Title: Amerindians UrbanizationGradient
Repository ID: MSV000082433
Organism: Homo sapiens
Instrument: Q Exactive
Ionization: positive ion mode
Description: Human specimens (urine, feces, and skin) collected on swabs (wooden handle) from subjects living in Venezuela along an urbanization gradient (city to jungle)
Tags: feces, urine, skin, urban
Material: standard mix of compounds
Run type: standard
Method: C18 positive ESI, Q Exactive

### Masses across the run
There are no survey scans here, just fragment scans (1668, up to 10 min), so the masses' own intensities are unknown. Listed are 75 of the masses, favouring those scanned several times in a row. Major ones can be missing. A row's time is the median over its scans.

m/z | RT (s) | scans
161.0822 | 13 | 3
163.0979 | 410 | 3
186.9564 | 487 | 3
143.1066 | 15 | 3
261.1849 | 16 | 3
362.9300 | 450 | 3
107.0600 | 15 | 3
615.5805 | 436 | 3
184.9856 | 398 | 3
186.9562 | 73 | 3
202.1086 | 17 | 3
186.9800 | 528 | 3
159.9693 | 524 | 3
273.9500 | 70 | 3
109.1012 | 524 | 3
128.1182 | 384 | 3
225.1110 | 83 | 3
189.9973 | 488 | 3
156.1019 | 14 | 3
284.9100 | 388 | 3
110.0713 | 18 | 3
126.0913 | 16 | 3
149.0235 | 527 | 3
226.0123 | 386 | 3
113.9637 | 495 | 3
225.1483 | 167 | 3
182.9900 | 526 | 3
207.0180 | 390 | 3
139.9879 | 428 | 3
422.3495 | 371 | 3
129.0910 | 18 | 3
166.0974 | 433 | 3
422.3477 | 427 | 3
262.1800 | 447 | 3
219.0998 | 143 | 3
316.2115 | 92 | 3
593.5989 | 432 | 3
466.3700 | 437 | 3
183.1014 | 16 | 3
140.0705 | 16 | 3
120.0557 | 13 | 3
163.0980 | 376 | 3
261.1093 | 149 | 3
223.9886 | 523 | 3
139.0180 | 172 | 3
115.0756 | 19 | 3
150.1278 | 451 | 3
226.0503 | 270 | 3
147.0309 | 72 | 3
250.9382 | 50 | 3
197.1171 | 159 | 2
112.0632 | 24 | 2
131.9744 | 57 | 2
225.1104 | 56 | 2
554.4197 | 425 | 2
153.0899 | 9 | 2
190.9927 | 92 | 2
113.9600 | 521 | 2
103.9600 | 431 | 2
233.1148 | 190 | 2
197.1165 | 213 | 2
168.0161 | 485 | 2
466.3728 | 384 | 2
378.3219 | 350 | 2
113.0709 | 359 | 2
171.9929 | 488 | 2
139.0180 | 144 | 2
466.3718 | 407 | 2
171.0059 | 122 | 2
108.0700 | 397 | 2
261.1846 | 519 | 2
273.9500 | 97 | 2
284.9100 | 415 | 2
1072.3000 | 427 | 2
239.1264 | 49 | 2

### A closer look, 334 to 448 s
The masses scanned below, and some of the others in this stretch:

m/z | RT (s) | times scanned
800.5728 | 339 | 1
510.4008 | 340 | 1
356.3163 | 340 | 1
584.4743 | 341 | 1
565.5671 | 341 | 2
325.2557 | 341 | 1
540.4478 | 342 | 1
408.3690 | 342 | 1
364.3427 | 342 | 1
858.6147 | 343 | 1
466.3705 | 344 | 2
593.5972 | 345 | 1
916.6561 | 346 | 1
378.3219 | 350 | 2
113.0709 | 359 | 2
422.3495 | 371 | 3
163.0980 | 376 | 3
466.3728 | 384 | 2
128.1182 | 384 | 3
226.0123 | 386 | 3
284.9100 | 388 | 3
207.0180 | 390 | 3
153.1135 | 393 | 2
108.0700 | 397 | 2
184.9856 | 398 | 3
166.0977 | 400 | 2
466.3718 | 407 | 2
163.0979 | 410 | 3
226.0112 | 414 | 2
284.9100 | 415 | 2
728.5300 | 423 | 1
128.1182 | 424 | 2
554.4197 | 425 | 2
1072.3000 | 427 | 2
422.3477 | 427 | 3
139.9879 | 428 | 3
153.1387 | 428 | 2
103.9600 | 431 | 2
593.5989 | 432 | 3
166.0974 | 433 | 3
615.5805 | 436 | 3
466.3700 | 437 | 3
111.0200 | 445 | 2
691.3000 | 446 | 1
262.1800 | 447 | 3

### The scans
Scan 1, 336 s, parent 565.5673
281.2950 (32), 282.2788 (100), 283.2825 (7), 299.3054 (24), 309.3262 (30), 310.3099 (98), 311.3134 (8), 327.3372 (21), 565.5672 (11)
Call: [M+H]+ of C36H72N2O2; probably N-[2-(hexadecanoylamino)ethyl]octadecanamide, CCCCCCCCCCCCCCCCCC(=O)NCCNC(=O)CCCCCCCCCCCCCCC or a near isomer.
Peaks: 565.5672: C36H73N2O2+ (precursor); 327.3372: C20H43N2O+; 310.3099: C20H40NO+; 309.3262: C20H41N2+; 299.3054: C18H39N2O+; 282.2788: C18H36NO+; 281.2950: C18H37N2+

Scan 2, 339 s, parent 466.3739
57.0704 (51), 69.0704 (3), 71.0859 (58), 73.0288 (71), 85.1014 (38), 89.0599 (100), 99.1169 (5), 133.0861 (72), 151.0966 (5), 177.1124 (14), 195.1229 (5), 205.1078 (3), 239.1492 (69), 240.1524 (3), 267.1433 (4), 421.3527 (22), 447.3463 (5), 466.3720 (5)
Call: Likely formula C24H48O7 ([M+NH4]+, ion C24H52NO7+). A better scan would help confirm this.
Structure candidates for C24H48O7 [M+NH4]+, most likely first: CCCCCCCCCCCCCC(=O)OCCOCCOCCOCCOCCO (0.06); CCCCCCCCCCCCCOCCOCCOCCOCCOCCOC=O (in silico) (0.05); CCCCCCCCCCCCOCCOCCOCCOCCOCCOC(C)=O (0.03); other (0.86)
Peaks: 466.3720: C24H52NO7+ (precursor); 421.3527: C23H49O6+ (loss of CH3NO); 267.1433: C11H23O7+; 239.1492: C10H23O6+; 195.1229: C8H19O5+; 151.0966: C6H15O4+; 99.1169: C7H15+; 85.1014: C6H13+; 73.0288: C3H5O2+; 71.0859: C5H11+; 57.0704: C4H9+

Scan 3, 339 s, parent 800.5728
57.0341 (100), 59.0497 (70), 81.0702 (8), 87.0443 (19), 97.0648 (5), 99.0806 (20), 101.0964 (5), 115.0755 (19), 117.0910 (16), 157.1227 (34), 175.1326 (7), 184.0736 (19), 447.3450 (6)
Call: Best ion formula, uncertain: C44H83NO9P+. A better scan would help confirm this.
Peaks: 447.3450: C28H47O4+; 184.0736: C5H15NO4P+; 175.1326: C9H19O3+; 157.1227: C9H17O2+; 117.0910: C6H13O2+; 115.0755: C6H11O2+; 101.0964: C6H13O+; 99.0806: C6H11O+; 97.0648: C6H9O+; 87.0443: C4H7O2+; 81.0702: C6H9+; 59.0497: C3H7O+; 57.0341: C3H5O+

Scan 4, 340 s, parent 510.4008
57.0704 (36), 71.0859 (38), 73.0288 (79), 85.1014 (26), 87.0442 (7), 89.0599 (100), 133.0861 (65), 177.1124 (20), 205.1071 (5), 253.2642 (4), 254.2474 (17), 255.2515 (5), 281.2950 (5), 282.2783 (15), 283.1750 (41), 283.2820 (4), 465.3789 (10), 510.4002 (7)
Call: Likely formula C26H52O8 ([M+NH4]+, ion C26H56NO8+).
Peaks: 510.4002: C26H56NO8+ (precursor); 465.3789: C25H53O7+ (loss of CH3NO); 283.1750: C12H27O7+; 254.2474: C16H32NO+; 205.1071: C9H17O5+; 177.1124: C8H17O4+; 133.0861: C6H13O3+; 89.0599: C4H9O2+; 87.0442: C4H7O2+; 85.1014: C6H13+; 73.0288: C3H5O2+; 71.0859: C5H11+; 57.0704: C4H9+

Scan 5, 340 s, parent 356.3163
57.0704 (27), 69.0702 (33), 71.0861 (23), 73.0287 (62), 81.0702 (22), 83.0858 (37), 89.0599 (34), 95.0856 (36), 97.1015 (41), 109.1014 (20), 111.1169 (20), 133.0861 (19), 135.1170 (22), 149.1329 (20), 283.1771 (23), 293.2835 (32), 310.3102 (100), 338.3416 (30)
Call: Likely formula C21H41NO3 ([M+H]+, ion C21H42NO3+).
Peaks: 310.3102: C20H40NO+ (loss of CH2O2); 293.2835: C20H37O+ (loss of CH5NO2); 149.1329: C11H17+; 135.1170: C10H15+; 111.1169: C8H15+; 109.1014: C8H13+; 97.1015: C7H13+; 95.0856: C7H11+; 83.0858: C6H11+; 81.0702: C6H9+; 73.0287: C3H5O2+; 71.0861: C5H11+; 69.0702: C5H9+; 57.0704: C4H9+

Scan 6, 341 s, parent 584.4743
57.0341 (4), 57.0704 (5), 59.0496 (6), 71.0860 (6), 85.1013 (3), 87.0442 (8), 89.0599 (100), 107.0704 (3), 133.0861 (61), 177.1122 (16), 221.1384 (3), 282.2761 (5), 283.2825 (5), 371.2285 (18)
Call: Tentatively CCCCCCCCCCCCCCOCCOCCOCCOCCOCCOCCOCCOCCO or a related isomer (C30H62O9, [M+NH4]+).
Peaks: 371.2285: C16H35O9+; 177.1122: C8H17O4+; 133.0861: C6H13O3+; 89.0599: C4H9O2+; 87.0442: C4H7O2+; 71.0860: C5H11+; 59.0496: C3H7O+; 57.0704: C4H9+

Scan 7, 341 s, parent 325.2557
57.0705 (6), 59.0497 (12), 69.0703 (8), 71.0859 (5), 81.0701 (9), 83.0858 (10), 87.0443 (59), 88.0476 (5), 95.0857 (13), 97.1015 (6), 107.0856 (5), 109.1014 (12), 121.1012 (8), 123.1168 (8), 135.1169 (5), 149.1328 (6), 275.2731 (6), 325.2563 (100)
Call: Low-mass fragments fit 149.1328 C11H17+, 109.1014 C8H13+, 97.1015 C7H13+, 95.0857 C7H11+, 87.0443 C4H7O2+, 83.0858 C6H11+, 81.0701 C6H9+, 71.0859 C5H11+, 69.0703 C5H9+, 59.0497 C3H7O+, 57.0705 C4H9+. No formula scored well. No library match.

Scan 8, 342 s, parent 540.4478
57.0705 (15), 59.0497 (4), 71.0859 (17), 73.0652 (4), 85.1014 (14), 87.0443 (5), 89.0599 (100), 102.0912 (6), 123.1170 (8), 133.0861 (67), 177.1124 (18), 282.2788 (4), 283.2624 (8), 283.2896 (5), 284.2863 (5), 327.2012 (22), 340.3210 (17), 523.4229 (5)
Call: Tentatively CCCCCCCCCCCCCCOCCOCCOCCOCCOCCOCCOCCO or a related isomer (C28H58O8, [M+NH4]+). Class: Organooxygen compounds.
Peaks: 523.4229: C28H59O8+ (loss of NH3); 327.2012: C14H31O8+; 283.2624: C18H35O2+; 123.1170: C9H15+; 87.0443: C4H7O2+; 85.1014: C6H13+; 73.0652: C4H9O+; 71.0859: C5H11+; 59.0497: C3H7O+; 57.0705: C4H9+

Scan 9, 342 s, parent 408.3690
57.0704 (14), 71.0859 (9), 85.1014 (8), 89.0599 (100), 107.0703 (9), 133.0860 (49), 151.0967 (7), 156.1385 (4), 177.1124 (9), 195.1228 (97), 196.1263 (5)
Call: Tentatively 2-[2-[2-(2-tetradecoxyethoxy)ethoxy]ethoxy]ethanol, CCCCCCCCCCCCCCOCCOCCOCCOCCO or a related isomer (C22H46O5, [M+NH4]+).
Peaks: 195.1228: C8H19O5+; 151.0967: C6H15O4+; 107.0703: C4H11O3+; 85.1014: C6H13+; 71.0859: C5H11+; 57.0704: C4H9+

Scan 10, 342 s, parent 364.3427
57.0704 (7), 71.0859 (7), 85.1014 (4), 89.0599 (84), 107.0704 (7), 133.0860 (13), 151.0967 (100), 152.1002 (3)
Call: Tentatively 2-[2-(2-tetradecoxyethoxy)ethoxy]ethanol, CCCCCCCCCCCCCCOCCOCCOCCO or a related isomer (C20H42O4, [M+NH4]+). Class: Organooxygen compounds.
Peaks: 151.0967: C6H15O4+; 107.0704: C4H11O3+; 85.1014: C6H13+; 71.0859: C5H11+; 57.0704: C4H9+

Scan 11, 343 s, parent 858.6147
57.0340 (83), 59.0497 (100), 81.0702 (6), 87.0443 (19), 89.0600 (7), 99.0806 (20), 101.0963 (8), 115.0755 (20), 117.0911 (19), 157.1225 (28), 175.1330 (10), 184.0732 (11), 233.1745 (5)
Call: Best ion formula, uncertain: C43H88NO15+.
Peaks: 233.1745: C12H25O4+; 175.1330: C9H19O3+; 157.1225: C9H17O2+; 117.0911: C6H13O2+; 115.0755: C6H11O2+; 101.0963: C6H13O+; 99.0806: C6H11O+; 89.0600: C4H9O2+; 87.0443: C4H7O2+; 81.0702: C6H9+; 59.0497: C3H7O+; 57.0340: C3H5O+

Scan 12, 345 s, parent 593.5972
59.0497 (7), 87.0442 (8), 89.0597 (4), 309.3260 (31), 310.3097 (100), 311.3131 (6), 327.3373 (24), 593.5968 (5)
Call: [M+H]+ of C38H76N2O2; probably CCCCCCCCCCCCCCCCCC(=O)NCCNC(=O)CCCCCCCCCCCCCCCCC or a near isomer. Class: Fatty Acyls.
Peaks: 593.5968: C38H77N2O2+ (precursor); 327.3373: C20H43N2O+; 310.3097: C20H40NO+; 309.3260: C20H41N2+; 87.0442: C4H7O2+; 59.0497: C3H7O+

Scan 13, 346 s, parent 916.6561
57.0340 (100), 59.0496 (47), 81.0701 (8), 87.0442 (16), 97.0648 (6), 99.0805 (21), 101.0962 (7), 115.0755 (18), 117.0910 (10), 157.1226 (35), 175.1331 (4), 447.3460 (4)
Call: Tentatively CCCCCCCCC=CCCCCCCCC(=O)OCCOCCOCCOCCOCCOCCOCCOCCOCCOCCOCCOCCOCCOCCO or a related isomer (C46H90O16, [M+NH4]+). A better scan would help confirm this.
Peaks: 157.1226: C9H17O2+; 117.0910: C6H13O2+; 115.0755: C6H11O2+; 101.0962: C6H13O+; 99.0805: C6H11O+; 97.0648: C6H9O+; 87.0442: C4H7O2+; 81.0701: C6H9+; 59.0496: C3H7O+; 57.0340: C3H5O+

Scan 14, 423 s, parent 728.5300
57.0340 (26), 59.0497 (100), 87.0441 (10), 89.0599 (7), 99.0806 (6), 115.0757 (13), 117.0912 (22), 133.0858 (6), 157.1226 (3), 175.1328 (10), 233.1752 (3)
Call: Low-mass fragments fit 89.0599 C4H9O2+, 87.0441 C4H7O2+, 59.0497 C3H7O+, 57.0340 C3H5O+. Ranked ion formulas (unconfirmed): C40H74NO10+ 0.15. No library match.

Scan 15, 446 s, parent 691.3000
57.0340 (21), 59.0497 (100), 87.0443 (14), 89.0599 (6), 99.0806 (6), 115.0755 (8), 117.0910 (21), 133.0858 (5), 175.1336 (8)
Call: Low-mass fragments fit 89.0599 C4H9O2+, 87.0443 C4H7O2+, 59.0497 C3H7O+, 57.0340 C3H5O+. Ranked ion formulas (unconfirmed): C37H47N4O5S2+ 0.19. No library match.

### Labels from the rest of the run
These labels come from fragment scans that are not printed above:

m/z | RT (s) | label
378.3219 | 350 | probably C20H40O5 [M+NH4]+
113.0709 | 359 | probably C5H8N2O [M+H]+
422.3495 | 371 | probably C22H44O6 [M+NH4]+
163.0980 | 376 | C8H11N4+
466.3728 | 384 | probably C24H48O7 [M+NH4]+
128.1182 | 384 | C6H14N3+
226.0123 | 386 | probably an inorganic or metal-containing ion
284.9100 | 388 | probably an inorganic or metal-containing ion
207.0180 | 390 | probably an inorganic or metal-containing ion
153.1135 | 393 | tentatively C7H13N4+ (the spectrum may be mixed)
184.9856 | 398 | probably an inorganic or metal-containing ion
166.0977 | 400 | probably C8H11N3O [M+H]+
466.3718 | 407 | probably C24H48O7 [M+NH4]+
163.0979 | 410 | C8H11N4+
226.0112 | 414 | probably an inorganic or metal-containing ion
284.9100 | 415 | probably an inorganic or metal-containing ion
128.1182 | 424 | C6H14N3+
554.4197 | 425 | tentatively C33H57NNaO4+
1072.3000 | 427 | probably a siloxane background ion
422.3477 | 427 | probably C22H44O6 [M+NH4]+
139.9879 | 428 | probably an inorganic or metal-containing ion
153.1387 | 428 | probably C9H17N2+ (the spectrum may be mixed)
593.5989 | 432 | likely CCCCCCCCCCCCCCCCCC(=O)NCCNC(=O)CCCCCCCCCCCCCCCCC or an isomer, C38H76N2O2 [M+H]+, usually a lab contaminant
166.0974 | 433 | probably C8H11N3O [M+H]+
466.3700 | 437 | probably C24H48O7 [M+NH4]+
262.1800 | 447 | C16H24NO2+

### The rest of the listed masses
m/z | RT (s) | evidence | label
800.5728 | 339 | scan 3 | tentatively C44H83NO9P+
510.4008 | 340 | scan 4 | probably C26H52O8 [M+NH4]+
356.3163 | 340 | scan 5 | probably C21H41NO3 [M+H]+
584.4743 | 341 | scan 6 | tentatively CCCCCCCCCCCCCCOCCOCCOCCOCCOCCOCCOCCOCCO or an isomer, C30H62O9 [M+NH4]+, usually a lab contaminant
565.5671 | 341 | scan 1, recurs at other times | likely N-[2-(hexadecanoylamino)ethyl]octadecanamide or an isomer, C36H72N2O2 [M+H]+, usually a lab contaminant (perhaps background, or a peak's tail)
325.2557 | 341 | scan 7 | not assigned
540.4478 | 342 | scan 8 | tentatively CCCCCCCCCCCCCCOCCOCCOCCOCCOCCOCCOCCO or an isomer, C28H58O8 [M+NH4]+, usually a lab contaminant
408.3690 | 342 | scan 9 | tentatively 2-[2-[2-(2-tetradecoxyethoxy)ethoxy]ethoxy]ethanol or an isomer, C22H46O5 [M+NH4]+, usually a lab contaminant
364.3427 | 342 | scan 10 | tentatively 2-[2-(2-tetradecoxyethoxy)ethoxy]ethanol or an isomer, C20H42O4 [M+NH4]+, usually a lab contaminant
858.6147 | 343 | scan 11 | tentatively C43H88NO15+
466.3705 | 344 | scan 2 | probably C24H48O7 [M+NH4]+
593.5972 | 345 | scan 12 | likely CCCCCCCCCCCCCCCCCC(=O)NCCNC(=O)CCCCCCCCCCCCCCCCC or an isomer, C38H76N2O2 [M+H]+, usually a lab contaminant
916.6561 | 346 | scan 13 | tentatively CCCCCCCCC=CCCCCCCCC(=O)OCCOCCOCCOCCOCCOCCOCCOCCOCCOCCOCCOCCOCCOCCO or an isomer, C46H90O16 [M+NH4]+, usually a lab contaminant
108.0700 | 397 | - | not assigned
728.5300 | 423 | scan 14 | not assigned
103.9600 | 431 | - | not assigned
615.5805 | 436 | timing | probably [M+Na]+ of the molecule that gives 593.5989 (C38H76N2O2), usually a lab contaminant
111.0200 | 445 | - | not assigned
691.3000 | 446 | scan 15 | not assigned

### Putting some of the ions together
- At 432 s, 2 masses probably come from one molecule, likely CCCCCCCCCCCCCCCCCC(=O)NCCNC(=O)CCCCCCCCCCCCCCCCC or an isomer (C38H76N2O2), usually a lab contaminant: 593.5989 [M+H]+ and 615.5805 [M+Na]+.